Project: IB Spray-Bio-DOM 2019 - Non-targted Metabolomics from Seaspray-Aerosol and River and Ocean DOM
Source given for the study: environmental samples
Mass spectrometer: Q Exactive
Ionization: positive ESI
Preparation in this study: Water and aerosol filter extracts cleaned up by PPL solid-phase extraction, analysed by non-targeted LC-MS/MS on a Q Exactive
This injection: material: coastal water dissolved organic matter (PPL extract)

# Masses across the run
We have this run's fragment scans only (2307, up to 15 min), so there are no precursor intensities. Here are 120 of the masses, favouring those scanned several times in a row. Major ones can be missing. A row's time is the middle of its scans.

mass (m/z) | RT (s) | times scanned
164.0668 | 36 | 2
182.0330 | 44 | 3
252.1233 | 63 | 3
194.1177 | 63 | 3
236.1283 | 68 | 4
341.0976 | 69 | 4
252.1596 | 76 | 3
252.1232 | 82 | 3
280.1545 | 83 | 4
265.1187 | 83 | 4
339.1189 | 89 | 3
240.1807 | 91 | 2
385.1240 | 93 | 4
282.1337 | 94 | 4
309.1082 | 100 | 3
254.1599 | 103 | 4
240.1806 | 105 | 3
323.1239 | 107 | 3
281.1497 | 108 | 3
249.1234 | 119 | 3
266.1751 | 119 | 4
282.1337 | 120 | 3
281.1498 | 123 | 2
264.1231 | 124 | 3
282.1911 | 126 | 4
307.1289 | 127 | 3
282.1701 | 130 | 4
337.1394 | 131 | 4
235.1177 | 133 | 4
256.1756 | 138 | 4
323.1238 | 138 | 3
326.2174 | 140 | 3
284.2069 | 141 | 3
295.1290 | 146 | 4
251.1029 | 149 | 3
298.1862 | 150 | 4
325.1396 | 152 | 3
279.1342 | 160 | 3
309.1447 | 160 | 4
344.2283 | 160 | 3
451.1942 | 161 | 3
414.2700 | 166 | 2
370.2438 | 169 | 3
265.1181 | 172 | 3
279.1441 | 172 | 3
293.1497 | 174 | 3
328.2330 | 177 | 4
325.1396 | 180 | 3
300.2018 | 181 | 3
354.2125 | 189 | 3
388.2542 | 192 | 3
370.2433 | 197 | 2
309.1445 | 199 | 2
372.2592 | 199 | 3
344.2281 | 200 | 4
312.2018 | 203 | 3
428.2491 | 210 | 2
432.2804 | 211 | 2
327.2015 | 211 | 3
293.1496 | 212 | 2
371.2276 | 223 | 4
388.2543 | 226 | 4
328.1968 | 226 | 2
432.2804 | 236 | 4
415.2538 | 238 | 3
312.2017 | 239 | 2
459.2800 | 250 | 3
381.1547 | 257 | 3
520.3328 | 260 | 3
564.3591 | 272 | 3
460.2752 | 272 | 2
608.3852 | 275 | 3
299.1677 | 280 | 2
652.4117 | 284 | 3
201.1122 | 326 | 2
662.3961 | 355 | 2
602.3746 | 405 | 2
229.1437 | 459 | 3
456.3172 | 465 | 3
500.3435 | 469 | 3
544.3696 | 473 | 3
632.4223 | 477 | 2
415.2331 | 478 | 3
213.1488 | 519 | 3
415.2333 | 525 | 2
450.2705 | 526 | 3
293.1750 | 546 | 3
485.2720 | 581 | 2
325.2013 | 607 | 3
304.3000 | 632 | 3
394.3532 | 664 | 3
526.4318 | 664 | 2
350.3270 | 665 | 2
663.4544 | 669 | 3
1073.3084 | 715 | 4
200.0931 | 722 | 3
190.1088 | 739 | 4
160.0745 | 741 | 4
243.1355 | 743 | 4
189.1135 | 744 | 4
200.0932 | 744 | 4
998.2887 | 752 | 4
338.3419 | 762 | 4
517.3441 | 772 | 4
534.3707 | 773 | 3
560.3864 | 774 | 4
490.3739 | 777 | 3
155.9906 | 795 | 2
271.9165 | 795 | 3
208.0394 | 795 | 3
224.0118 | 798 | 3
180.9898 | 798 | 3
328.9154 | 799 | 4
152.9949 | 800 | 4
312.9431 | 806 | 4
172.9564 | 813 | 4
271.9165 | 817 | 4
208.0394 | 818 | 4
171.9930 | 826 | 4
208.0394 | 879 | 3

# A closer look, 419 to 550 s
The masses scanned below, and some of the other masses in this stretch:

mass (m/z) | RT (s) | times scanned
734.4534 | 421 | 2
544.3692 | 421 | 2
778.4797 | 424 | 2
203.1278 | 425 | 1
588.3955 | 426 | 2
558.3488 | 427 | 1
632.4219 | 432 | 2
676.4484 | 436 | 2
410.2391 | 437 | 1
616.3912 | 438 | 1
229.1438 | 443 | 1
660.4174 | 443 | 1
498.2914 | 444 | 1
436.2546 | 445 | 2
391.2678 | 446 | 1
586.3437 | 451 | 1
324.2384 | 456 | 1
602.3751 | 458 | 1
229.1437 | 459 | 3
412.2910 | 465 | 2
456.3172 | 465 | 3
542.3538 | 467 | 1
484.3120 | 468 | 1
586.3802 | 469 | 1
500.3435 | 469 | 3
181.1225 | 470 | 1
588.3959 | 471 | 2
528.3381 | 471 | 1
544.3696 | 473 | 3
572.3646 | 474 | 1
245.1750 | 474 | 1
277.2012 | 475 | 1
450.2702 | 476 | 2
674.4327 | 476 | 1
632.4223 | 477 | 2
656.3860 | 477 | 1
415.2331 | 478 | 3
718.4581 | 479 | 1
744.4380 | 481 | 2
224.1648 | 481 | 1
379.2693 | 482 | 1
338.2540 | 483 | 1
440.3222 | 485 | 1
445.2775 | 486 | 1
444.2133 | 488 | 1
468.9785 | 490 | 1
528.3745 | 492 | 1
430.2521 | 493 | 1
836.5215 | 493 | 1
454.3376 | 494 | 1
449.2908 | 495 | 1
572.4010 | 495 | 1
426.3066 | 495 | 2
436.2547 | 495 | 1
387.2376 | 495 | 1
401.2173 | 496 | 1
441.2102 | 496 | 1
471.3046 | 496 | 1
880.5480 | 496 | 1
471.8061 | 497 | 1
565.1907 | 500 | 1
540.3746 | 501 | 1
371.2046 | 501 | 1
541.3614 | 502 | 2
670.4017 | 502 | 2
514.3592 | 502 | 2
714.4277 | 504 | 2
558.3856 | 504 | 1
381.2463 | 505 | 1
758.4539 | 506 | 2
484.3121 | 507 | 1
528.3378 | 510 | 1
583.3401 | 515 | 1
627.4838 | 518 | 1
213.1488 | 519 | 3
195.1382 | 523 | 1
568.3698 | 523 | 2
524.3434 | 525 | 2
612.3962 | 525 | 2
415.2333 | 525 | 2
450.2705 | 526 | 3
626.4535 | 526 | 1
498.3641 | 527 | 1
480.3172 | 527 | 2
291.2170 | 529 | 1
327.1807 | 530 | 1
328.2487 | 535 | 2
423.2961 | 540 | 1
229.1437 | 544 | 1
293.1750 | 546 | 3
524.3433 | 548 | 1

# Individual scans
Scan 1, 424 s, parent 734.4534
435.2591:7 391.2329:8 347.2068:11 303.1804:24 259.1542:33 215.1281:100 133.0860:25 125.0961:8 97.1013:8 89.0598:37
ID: C33H68NO16+; most likely C33H64O16 as [M+NH4]+. No structure assigned. Estimated probability 0.85.
Fragment ions: 89.0598 C4H9O2+; 97.1013 C7H13+; 125.0961 C8H13O+; 215.1281 C11H19O4+; 259.1542 C13H23O5+; 303.1804 C15H27O6+; 347.2068 C17H31O7+; 391.2329 C19H35O8+

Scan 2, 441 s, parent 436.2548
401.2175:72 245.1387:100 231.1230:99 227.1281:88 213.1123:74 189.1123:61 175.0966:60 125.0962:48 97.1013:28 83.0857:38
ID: Ion formula probably C20H38NO9+.
Fragment ions: 83.0857 C6H11+; 97.1013 C7H13+; 125.0962 C8H13O+; 175.0966 C8H15O4+; 189.1123 C9H17O4+; 213.1123 C11H17O4+; 227.1281 C12H19O4+; 231.1230 C11H19O5+; 245.1387 C12H21O5+ loss of C8H17NO4; 401.2175 C20H33O8+ loss of H2O + NH3

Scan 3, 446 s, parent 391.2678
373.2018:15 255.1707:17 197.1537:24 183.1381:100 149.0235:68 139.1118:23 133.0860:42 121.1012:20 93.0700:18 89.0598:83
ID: By mass alone: 139.1118 C9H15O+, 121.1012 C9H13+, 93.0700 C7H9+, 89.0598 C4H9O2+. Formula: undetermined. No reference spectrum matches.

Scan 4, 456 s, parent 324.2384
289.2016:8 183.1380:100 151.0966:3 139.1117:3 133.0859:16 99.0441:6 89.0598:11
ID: C15H34NO6+; most likely C15H30O6 as [M+NH4]+. No structure assigned. Much of the strong signal is not assigned to this ion.

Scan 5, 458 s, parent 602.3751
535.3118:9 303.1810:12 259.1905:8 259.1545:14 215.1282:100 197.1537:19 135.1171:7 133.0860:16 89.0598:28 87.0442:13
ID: C27H56NO13+; most likely C27H52O13 as [M+NH4]+. No structure assigned. This scan alone may not settle the call. Estimated probability 0.92.
Fragment ions: 87.0442 C4H7O2+; 89.0598 C4H9O2+; 135.1171 C10H15+; 197.1537 C12H21O2+; 215.1282 C11H19O4+; 259.1545 C13H23O5+; 259.1905 C14H27O4+; 303.1810 C15H27O6+; 535.3118 C26H47O11+
Chance of each structure for C27H52O13 [M+NH4]+: O=C(O)CCCCCCCC(=O)OCCOCCOCCOCCOCCOCCOCCOCCOCCO (in silico) 0.13; O=C(CCCCCCCC(=O)OCCOCCOCCOCCOCCO)OCCOCCOCCOCCO (in silico) 0.06; none of these 0.81

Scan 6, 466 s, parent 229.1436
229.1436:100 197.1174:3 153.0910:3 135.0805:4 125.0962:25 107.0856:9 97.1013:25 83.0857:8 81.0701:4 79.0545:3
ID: The ion is C12H21O4+. Estimated probability 1.00.
Fragment ions: 79.0545 C6H7+ loss of C6H14O4; 81.0701 C6H9+ loss of C6H12O4; 83.0857 C6H11+ loss of C6H10O4; 97.1013 C7H13+ loss of C5H8O4; 107.0856 C8H11+ loss of C4H10O4; 125.0962 C8H13O+ loss of C4H8O3; 135.0805 C9H11O+; 153.0910 C9H13O2+ loss of C3H8O2; 197.1174 C11H17O3+ loss of CH4O; 229.1436 precursor

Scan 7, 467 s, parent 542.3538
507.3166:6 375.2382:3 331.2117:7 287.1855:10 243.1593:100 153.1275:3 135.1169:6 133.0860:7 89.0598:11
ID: C25H52NO11+; most likely C25H48O11 as [M+NH4]+. No structure assigned. Estimated probability 0.97.
Fragment ions: 89.0598 C4H9O2+; 135.1169 C10H15+; 243.1593 C13H23O4+; 287.1855 C15H27O5+; 507.3166 C25H47O10+ loss of H2O + NH3
Chance of each structure for C25H48O11 [M+NH4]+: O=C(O)CCCCCCCCCC(=O)OCCOCCOCCOCCOCCOCCOCCO (in silico) 0.16; none of these 0.84

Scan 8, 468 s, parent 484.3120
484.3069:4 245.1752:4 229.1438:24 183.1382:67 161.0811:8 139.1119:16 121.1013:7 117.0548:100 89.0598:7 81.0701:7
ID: C22H46NO10+; most likely C22H42O10 as [M+NH4]+. No structure assigned. Estimated probability 1.00.
Fragment ions: 81.0701 C6H9+; 89.0598 C4H9O2+; 117.0548 C5H9O3+; 121.1013 C9H13+; 139.1119 C9H15O+; 161.0811 C7H13O4+; 183.1382 C11H19O2+; 229.1438 C12H21O4+; 245.1752 C13H25O4+; 484.3069 precursor

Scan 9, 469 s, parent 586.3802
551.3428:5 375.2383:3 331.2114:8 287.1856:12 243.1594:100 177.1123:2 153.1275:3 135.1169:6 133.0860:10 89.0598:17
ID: C27H56NO12+; most likely C27H52O12 as [M+NH4]+. No structure assigned. Estimated probability 0.95.
Fragment ions: 89.0598 C4H9O2+; 135.1169 C10H15+; 243.1594 C13H23O4+; 287.1856 C15H27O5+; 551.3428 C27H51O11+ loss of H2O + NH3
Chance of each structure for C27H52O12 [M+NH4]+: O=C(CCCCCCCCCC(=O)OCCOCCOCCOCCO)OCCOCCOCCOCCO (in silico) 0.15; none of these 0.85

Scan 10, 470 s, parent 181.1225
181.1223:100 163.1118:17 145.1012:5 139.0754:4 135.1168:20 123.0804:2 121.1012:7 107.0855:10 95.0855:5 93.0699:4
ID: [M+H]+, C11H16O2, CC1(C)CCCC2(C)OC(=O)C=C12, Dihydroactinidiolide [level 2]. Compound class: Organoheterocyclic compounds > Benzofurans.
Fragment ions: 93.0699 C7H9+ loss of C4H8O2; 95.0855 C7H11+ loss of C4H6O2; 107.0855 C8H11+ loss of C3H6O2; 121.1012 C9H13+ loss of C2H4O2; 123.0804 C8H11O+ loss of C3H6O; 135.1168 C10H15+ loss of CH2O2; 139.0754 C8H11O2+ loss of C3H6; 145.1012 C11H13+ loss of 2 H2O; 163.1118 C11H15O+ loss of H2O; 181.1223 precursor

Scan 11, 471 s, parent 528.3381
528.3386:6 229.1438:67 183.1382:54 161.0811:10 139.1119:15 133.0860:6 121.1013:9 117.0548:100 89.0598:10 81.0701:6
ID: C24H50NO11+; most likely C24H46O11 as [M+NH4]+. No structure assigned. Estimated probability 0.99.
Fragment ions: 81.0701 C6H9+; 89.0598 C4H9O2+; 117.0548 C5H9O3+; 121.1013 C9H13+; 139.1119 C9H15O+; 161.0811 C7H13O4+; 183.1382 C11H19O2+; 229.1438 C12H21O4+; 528.3386 precursor

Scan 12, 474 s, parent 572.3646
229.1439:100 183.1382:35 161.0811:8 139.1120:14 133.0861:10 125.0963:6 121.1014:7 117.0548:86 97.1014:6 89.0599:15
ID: Ion formula probably C26H54NO12+. Estimated probability 0.59.
Fragment ions: 89.0599 C4H9O2+; 97.1014 C7H13+; 117.0548 C5H9O3+; 121.1014 C9H13+; 125.0963 C8H13O+; 139.1120 C9H15O+; 161.0811 C7H13O4+; 183.1382 C11H19O2+; 229.1439 C12H21O4+
Chance of each structure for C26H50O12 [M+NH4]+: O=C(CCCCCCCCC(=O)OCCOCCOCCOCCO)OCCOCCOCCOCCO 0.13; CCCCCCC(=O)OCCOCCOCCOCCOCCOCCOCCOCCOCC(=O)OC 0.06; none of these 0.81

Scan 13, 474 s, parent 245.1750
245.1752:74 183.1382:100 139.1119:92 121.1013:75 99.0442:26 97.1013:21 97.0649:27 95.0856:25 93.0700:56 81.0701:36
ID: The ion is C13H25O4+. Estimated probability 1.00.
Fragment ions: 81.0701 C6H9+ loss of C7H16O4; 93.0700 C7H9+; 95.0856 C7H11+ loss of C6H14O4; 97.0649 C6H9O+ loss of C7H16O3; 97.1013 C7H13+ loss of C6H12O4; 99.0442 C5H7O2+ loss of C8H18O2; 121.1013 C9H13+; 139.1119 C9H15O+ loss of C4H10O3; 183.1382 C11H19O2+ loss of C2H6O2; 245.1752 precursor

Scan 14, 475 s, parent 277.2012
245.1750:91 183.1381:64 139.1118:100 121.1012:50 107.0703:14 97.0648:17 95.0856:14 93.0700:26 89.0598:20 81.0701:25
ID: C14H29O5+; most likely C14H28O5 as [M+H]+. No structure assigned. Estimated probability 1.00. Likely class: Fatty Acyls.
Fragment ions: 81.0701 C6H9+; 89.0598 C4H9O2+ loss of C10H20O3; 93.0700 C7H9+; 95.0856 C7H11+; 97.0648 C6H9O+; 107.0703 C4H11O3+ loss of C10H18O2; 121.1012 C9H13+; 139.1118 C9H15O+; 183.1381 C11H19O2+; 245.1750 C13H25O4+ loss of CH4O

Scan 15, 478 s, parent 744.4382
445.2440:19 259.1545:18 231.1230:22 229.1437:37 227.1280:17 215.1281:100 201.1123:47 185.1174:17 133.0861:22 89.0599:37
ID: Ion formula probably C34H66NO16+. This scan alone may not settle the call. Estimated probability 0.71.
Fragment ions: 89.0599 C4H9O2+; 185.1174 C10H17O3+; 201.1123 C10H17O4+; 215.1281 C11H19O4+; 227.1280 C12H19O4+; 229.1437 C12H21O4+; 231.1230 C11H19O5+; 259.1545 C13H23O5+

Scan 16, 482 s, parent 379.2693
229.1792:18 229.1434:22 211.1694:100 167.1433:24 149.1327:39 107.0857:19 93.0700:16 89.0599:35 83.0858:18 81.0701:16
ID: The ion is C19H39O7+. Another ion of the same compound would help confirm this. Estimated probability 0.95.
Fragment ions: 81.0701 C6H9+; 83.0858 C6H11+; 89.0599 C4H9O2+; 93.0700 C7H9+; 107.0857 C8H11+; 149.1327 C11H17+; 167.1433 C11H19O+; 229.1792 C13H25O3+ loss of C6H14O4

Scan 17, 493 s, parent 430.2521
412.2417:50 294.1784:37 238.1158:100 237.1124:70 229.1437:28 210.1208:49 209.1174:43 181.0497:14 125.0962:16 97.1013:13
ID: The ion is C22H37O8+. What was isolated is the M+1 isotope of that ion.

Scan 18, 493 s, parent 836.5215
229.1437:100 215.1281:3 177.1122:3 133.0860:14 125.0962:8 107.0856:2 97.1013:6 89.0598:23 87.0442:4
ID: C38H78NO18+; most likely C38H74O18 as [M+NH4]+. No structure assigned. Estimated probability 0.80.
Fragment ions: 89.0598 C4H9O2+; 97.1013 C7H13+; 125.0962 C8H13O+; 229.1437 C12H21O4+
Chance of each structure for C38H74O18 [M+NH4]+: COC(=O)CCCCCCCC(=O)OCCOCCOCCOCCOCCOCCOCCOCCOCCOCCOCCOCCOCCOCCO (in silico) 0.14; O=C(O)CCCCCCCCC(=O)OCCOCCOCCOCCOCCOCCOCCOCCOCCOCCOCCOCCOCCOCCO (in silico) 0.04; none of these 0.82

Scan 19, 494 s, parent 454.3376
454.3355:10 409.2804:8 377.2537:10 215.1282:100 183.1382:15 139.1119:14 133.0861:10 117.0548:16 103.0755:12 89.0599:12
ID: C22H48NO8+; most likely C22H44O8 as [M+NH4]+. No structure assigned. Estimated probability 0.75.
Fragment ions: 89.0599 C4H9O2+; 103.0755 C5H11O2+; 117.0548 C5H9O3+; 139.1119 C9H15O+; 183.1382 C11H19O2+; 215.1282 C11H19O4+; 377.2537 C19H37O7+; 409.2804 C20H41O8+ loss of C2H7N; 454.3355 precursor

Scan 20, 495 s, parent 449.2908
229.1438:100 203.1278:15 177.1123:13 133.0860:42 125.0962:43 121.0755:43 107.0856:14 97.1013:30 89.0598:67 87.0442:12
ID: By mass alone: 125.0962 C8H13O+, 107.0856 C8H11+, 97.1013 C7H13+, 89.0598 C4H9O2+, 87.0442 C4H7O2+. Formula: undetermined. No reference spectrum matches.

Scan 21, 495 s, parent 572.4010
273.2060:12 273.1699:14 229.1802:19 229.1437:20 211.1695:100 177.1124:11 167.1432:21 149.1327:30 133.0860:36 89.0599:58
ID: C27H58NO11+; most likely C27H54O11 as [M+NH4]+. No structure assigned. This scan alone may not settle the call. Estimated probability 0.87.
Fragment ions: 89.0599 C4H9O2+; 149.1327 C11H17+; 167.1432 C11H19O+; 177.1124 C8H17O4+; 211.1695 C13H23O2+; 229.1437 C12H21O4+; 229.1802 C13H25O3+; 273.1699 C14H25O5+; 273.2060 C15H29O4+

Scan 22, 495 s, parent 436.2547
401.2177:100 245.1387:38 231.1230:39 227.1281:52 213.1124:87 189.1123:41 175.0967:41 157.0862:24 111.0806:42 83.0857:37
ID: Ion formula probably C20H38NO9+.
Fragment ions: 83.0857 C6H11+; 111.0806 C7H11O+; 157.0862 C8H13O3+; 175.0967 C8H15O4+; 189.1123 C9H17O4+; 213.1124 C11H17O4+; 227.1281 C12H19O4+; 231.1230 C11H19O5+; 245.1387 C12H21O5+ loss of C8H17NO4; 401.2177 C20H33O8+ loss of H2O + NH3

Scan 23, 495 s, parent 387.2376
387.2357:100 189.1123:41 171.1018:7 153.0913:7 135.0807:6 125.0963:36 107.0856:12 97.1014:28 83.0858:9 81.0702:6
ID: Candidate ion formulas, none certain: C20H35O7+ 0.87. Top candidate: [M+H]+ of C20H34O7. Under C20H35O7+: peaks explained: 189.1123 C9H17O4+, 171.1018 C9H15O3+, 153.0913 C9H13O2+, 135.0807 C9H11O+, 125.0963 C8H13O+, 107.0856 C8H11+, 97.1014 C7H13+, 83.0858 C6H11+, 81.0702 C6H9+. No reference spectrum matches.

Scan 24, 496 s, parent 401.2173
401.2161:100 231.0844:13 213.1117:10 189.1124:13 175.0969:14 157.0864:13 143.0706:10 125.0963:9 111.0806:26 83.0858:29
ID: Candidate ion formulas, none certain: C20H33O8+ 0.88. Top candidate: [M+H]+ of C20H32O8. Under C20H33O8+: peaks explained: 213.1117 C11H17O4+, 189.1124 C9H17O4+, 175.0969 C8H15O4+, 157.0864 C8H13O3+, 143.0706 C7H11O3+, 125.0963 C8H13O+, 111.0806 C7H11O+, 83.0858 C6H11+. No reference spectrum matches.

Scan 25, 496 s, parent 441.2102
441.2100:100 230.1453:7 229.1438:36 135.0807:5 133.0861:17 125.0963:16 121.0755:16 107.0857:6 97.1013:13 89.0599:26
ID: Ion formula probably C20H34NaO9+.
Fragment ions: 89.0599 C4H9O2+; 97.1013 C7H13+; 107.0857 C8H11+; 125.0963 C8H13O+; 135.0807 C9H11O+; 229.1438 C12H21O4+; 441.2100 precursor

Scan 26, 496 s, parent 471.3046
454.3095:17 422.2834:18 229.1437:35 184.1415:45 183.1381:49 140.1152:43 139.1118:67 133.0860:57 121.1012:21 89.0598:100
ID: By mass alone: 139.1118 C9H15O+, 121.1012 C9H13+, 89.0598 C4H9O2+. Formula: undetermined. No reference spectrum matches.

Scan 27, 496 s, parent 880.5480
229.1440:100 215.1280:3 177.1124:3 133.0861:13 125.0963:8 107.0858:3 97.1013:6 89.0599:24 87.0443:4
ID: C40H82NO19+; most likely C40H78O19 as [M+NH4]+. No structure assigned. Estimated probability 0.79.
Fragment ions: 87.0443 C4H7O2+; 89.0599 C4H9O2+; 97.1013 C7H13+; 125.0963 C8H13O+; 229.1440 C12H21O4+
Chance of each structure for C40H78O19 [M+NH4]+: COC(=O)CCCCCCCC(=O)OCCOCCOCCOCCOCCOCCOCCOCCOCCOCCOCCOCCOCCOCCOCCO (in silico) 0.12; O=C(O)CCCCCCCCC(=O)OCCOCCOCCOCCOCCOCCOCCOCCOCCOCCOCCOCCOCCOCCOCCO (in silico) 0.03; none of these 0.85

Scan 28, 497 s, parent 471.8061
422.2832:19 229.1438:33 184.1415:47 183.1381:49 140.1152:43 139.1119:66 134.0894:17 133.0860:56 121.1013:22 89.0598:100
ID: By mass alone: 139.1119 C9H15O+, 121.1013 C9H13+, 89.0598 C4H9O2+. Formula: undetermined. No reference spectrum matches.

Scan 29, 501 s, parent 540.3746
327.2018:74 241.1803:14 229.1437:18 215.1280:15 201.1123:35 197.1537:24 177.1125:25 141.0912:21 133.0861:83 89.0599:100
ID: C26H54NO10+; most likely C26H50O10 as [M+NH4]+. No structure assigned. Estimated probability 0.84.
Fragment ions: 89.0599 C4H9O2+; 141.0912 C8H13O2+; 177.1125 C8H17O4+; 197.1537 C12H21O2+; 201.1123 C10H17O4+; 215.1280 C11H19O4+; 229.1437 C12H21O4+; 241.1803 C14H25O3+; 327.2018 C14H31O8+

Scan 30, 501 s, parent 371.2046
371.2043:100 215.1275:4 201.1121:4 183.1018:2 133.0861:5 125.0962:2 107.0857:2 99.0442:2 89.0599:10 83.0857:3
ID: By mass alone: 125.0962 C8H13O+, 107.0857 C8H11+, 99.0442 C5H7O2+, 89.0599 C4H9O2+, 83.0857 C6H11+. Candidate ion formulas, none certain: C17H32NaO7+ 0.10. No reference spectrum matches.

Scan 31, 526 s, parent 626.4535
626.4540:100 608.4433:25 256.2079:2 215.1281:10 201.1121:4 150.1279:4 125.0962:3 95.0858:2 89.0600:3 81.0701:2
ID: Ion formula probably C37H60N3O5+. Estimated probability 0.59.
Fragment ions: 81.0701 C6H9+; 95.0858 C7H11+; 125.0962 C8H13O+; 150.1279 C10H16N+; 201.1121 C10H17O4+; 215.1281 C11H19O4+; 608.4433 C37H58N3O4+ loss of H2O; 626.4540 precursor
Chance of each structure for C37H59N3O5 [M+H]+: CCCCCC1C=CC(CCCCCC(C(=O)O)C(O)C2C=CC3C(Cc4ccnc(N)c4)C(CNCC)CC3(O)C2)C(O)C1 0.38; CCCCCC1C=CC(CCCCCC(C(=O)O)C(O)CCC2(O)CC(CC3=CCNC(N)=C3)CC2Cc2ccc[nH]2)C(O)C1 0.04; none of these 0.58

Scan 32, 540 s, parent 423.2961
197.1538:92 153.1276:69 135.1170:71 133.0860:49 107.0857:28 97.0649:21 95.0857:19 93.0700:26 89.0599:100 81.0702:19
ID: Ion formula probably C21H43O8+. Another ion of the same compound would help confirm this. Estimated probability 0.80.
Fragment ions: 81.0702 C6H9+; 89.0599 C4H9O2+; 93.0700 C7H9+; 95.0857 C7H11+; 97.0649 C6H9O+; 107.0857 C8H11+; 135.1170 C10H15+; 153.1276 C10H17O+; 197.1538 C12H21O2+

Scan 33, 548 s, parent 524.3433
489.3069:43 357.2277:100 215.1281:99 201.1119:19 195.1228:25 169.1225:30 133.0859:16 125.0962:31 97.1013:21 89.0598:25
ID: C25H50NO10+; most likely C25H46O10 as [M+NH4]+. No structure assigned. Estimated probability 0.93.
Fragment ions: 89.0598 C4H9O2+; 97.1013 C7H13+; 125.0962 C8H13O+; 169.1225 C10H17O2+; 195.1228 C8H19O5+; 201.1119 C10H17O4+; 215.1281 C11H19O4+; 489.3069 C25H45O9+ loss of H2O + NH3

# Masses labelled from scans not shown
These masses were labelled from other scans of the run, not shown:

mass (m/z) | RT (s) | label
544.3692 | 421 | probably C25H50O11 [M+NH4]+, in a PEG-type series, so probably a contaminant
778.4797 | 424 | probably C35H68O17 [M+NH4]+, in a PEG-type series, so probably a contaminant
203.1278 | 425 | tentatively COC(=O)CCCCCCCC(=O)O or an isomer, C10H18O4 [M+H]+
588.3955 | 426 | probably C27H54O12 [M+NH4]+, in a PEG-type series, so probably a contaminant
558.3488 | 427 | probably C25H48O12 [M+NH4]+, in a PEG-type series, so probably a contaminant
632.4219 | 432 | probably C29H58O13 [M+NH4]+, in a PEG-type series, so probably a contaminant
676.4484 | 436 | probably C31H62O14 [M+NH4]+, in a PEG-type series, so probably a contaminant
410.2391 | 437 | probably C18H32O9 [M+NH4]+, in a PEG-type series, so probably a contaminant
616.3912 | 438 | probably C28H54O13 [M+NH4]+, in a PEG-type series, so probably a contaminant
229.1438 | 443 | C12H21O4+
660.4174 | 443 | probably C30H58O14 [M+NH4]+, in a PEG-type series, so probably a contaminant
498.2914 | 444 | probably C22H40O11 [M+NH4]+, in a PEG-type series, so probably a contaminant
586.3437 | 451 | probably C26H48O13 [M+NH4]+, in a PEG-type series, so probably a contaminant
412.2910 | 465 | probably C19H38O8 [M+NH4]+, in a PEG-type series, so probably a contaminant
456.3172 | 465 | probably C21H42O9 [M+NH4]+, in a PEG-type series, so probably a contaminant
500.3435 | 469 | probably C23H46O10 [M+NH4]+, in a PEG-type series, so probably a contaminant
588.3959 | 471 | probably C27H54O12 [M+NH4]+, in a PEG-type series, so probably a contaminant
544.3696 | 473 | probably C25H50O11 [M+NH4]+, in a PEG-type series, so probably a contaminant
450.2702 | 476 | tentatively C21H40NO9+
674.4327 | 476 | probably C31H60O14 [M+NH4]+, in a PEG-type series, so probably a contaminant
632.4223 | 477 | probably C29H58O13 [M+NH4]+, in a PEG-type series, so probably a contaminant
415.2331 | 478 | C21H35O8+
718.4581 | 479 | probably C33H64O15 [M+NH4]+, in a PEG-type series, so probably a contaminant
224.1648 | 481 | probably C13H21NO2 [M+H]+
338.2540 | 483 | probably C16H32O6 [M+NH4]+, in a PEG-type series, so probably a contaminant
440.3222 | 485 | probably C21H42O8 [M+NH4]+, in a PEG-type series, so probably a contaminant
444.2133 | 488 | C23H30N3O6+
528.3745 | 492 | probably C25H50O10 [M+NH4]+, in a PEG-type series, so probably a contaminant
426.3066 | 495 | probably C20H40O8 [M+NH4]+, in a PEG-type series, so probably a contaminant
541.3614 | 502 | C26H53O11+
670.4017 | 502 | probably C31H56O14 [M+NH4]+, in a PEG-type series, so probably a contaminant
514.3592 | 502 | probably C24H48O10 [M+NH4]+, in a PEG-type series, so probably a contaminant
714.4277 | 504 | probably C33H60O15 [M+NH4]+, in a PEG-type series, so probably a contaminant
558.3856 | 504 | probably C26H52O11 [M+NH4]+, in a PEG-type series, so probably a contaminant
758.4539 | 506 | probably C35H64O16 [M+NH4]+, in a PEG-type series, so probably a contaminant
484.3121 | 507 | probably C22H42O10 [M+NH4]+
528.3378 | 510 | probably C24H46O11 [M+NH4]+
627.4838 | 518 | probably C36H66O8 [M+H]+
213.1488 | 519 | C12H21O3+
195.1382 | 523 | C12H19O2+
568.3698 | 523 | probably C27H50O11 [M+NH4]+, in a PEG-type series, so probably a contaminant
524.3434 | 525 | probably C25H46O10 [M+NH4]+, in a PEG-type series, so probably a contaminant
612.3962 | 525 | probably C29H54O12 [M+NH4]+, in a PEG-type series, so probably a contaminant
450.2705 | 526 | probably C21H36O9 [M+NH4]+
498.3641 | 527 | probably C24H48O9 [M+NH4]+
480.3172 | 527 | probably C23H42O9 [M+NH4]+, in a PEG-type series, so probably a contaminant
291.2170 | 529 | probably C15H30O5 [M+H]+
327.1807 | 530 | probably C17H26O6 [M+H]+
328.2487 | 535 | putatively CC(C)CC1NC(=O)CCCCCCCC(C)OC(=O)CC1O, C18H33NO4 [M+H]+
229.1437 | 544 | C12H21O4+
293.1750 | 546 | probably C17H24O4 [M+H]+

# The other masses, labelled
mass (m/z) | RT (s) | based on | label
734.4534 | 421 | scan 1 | probably C33H64O16 [M+NH4]+, in a PEG-type series, so probably a contaminant
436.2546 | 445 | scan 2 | tentatively C20H38NO9+
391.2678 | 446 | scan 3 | not assigned
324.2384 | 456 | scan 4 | probably C15H30O6 [M+NH4]+ (the spectrum may be mixed), in a PEG-type series, so probably a contaminant
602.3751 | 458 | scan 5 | probably C27H52O13 [M+NH4]+, in a PEG-type series, so probably a contaminant
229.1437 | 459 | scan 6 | C12H21O4+
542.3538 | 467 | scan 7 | probably C25H48O11 [M+NH4]+, in a PEG-type series, so probably a contaminant
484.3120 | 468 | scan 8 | probably C22H42O10 [M+NH4]+
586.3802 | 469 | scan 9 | probably C27H52O12 [M+NH4]+, in a PEG-type series, so probably a contaminant
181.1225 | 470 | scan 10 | putatively Dihydroactinidiolide, C11H16O2 [M+H]+
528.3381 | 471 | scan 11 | probably C24H46O11 [M+NH4]+
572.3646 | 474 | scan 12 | tentatively C26H54NO12+
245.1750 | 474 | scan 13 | C13H25O4+
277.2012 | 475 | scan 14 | probably C14H28O5 [M+H]+, in a PEG-type series, so probably a contaminant
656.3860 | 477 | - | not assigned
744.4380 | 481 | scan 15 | tentatively C34H66NO16+
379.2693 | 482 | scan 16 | probably C19H39O7+
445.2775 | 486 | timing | probably [M+Na]+ of the molecule that gives 440.3222 (C21H42O8), in a PEG-type series, so probably a contaminant
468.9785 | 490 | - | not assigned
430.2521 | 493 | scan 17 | perhaps an isotope peak of C22H37O8+
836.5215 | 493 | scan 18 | probably C38H74O18 [M+NH4]+, in a PEG-type series, so probably a contaminant
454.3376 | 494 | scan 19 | probably C22H44O8 [M+NH4]+
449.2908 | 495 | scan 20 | not assigned
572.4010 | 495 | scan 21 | probably C27H54O11 [M+NH4]+, in a PEG-type series, so probably a contaminant
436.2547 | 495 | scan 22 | tentatively C20H38NO9+
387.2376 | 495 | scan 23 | not assigned
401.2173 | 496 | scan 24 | not assigned
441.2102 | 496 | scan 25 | tentatively C20H34NaO9+
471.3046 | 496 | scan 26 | not assigned
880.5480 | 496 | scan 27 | probably C40H78O19 [M+NH4]+, in a PEG-type series, so probably a contaminant
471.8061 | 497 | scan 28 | not assigned
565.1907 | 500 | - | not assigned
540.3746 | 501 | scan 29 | probably C26H50O10 [M+NH4]+
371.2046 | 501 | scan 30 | not assigned
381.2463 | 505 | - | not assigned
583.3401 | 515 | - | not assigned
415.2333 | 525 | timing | probably [M+H-H2O]+ of the molecule that gives 450.2705 (C21H36O9)
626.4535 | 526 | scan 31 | tentatively C37H60N3O5+
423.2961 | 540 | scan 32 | tentatively C21H43O8+
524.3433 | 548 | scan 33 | probably C25H46O10 [M+NH4]+, in a PEG-type series, so probably a contaminant

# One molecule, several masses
- At 485 s, 2 masses probably come from one molecule, C21H42O8, in a PEG-type series, so probably a contaminant: 440.3222 [M+NH4]+ and 445.2775 [M+Na]+.
- At 526 s, 2 masses probably come from one molecule, C21H36O9: 450.2705 [M+NH4]+ and 415.2333 [M+H-H2O]+.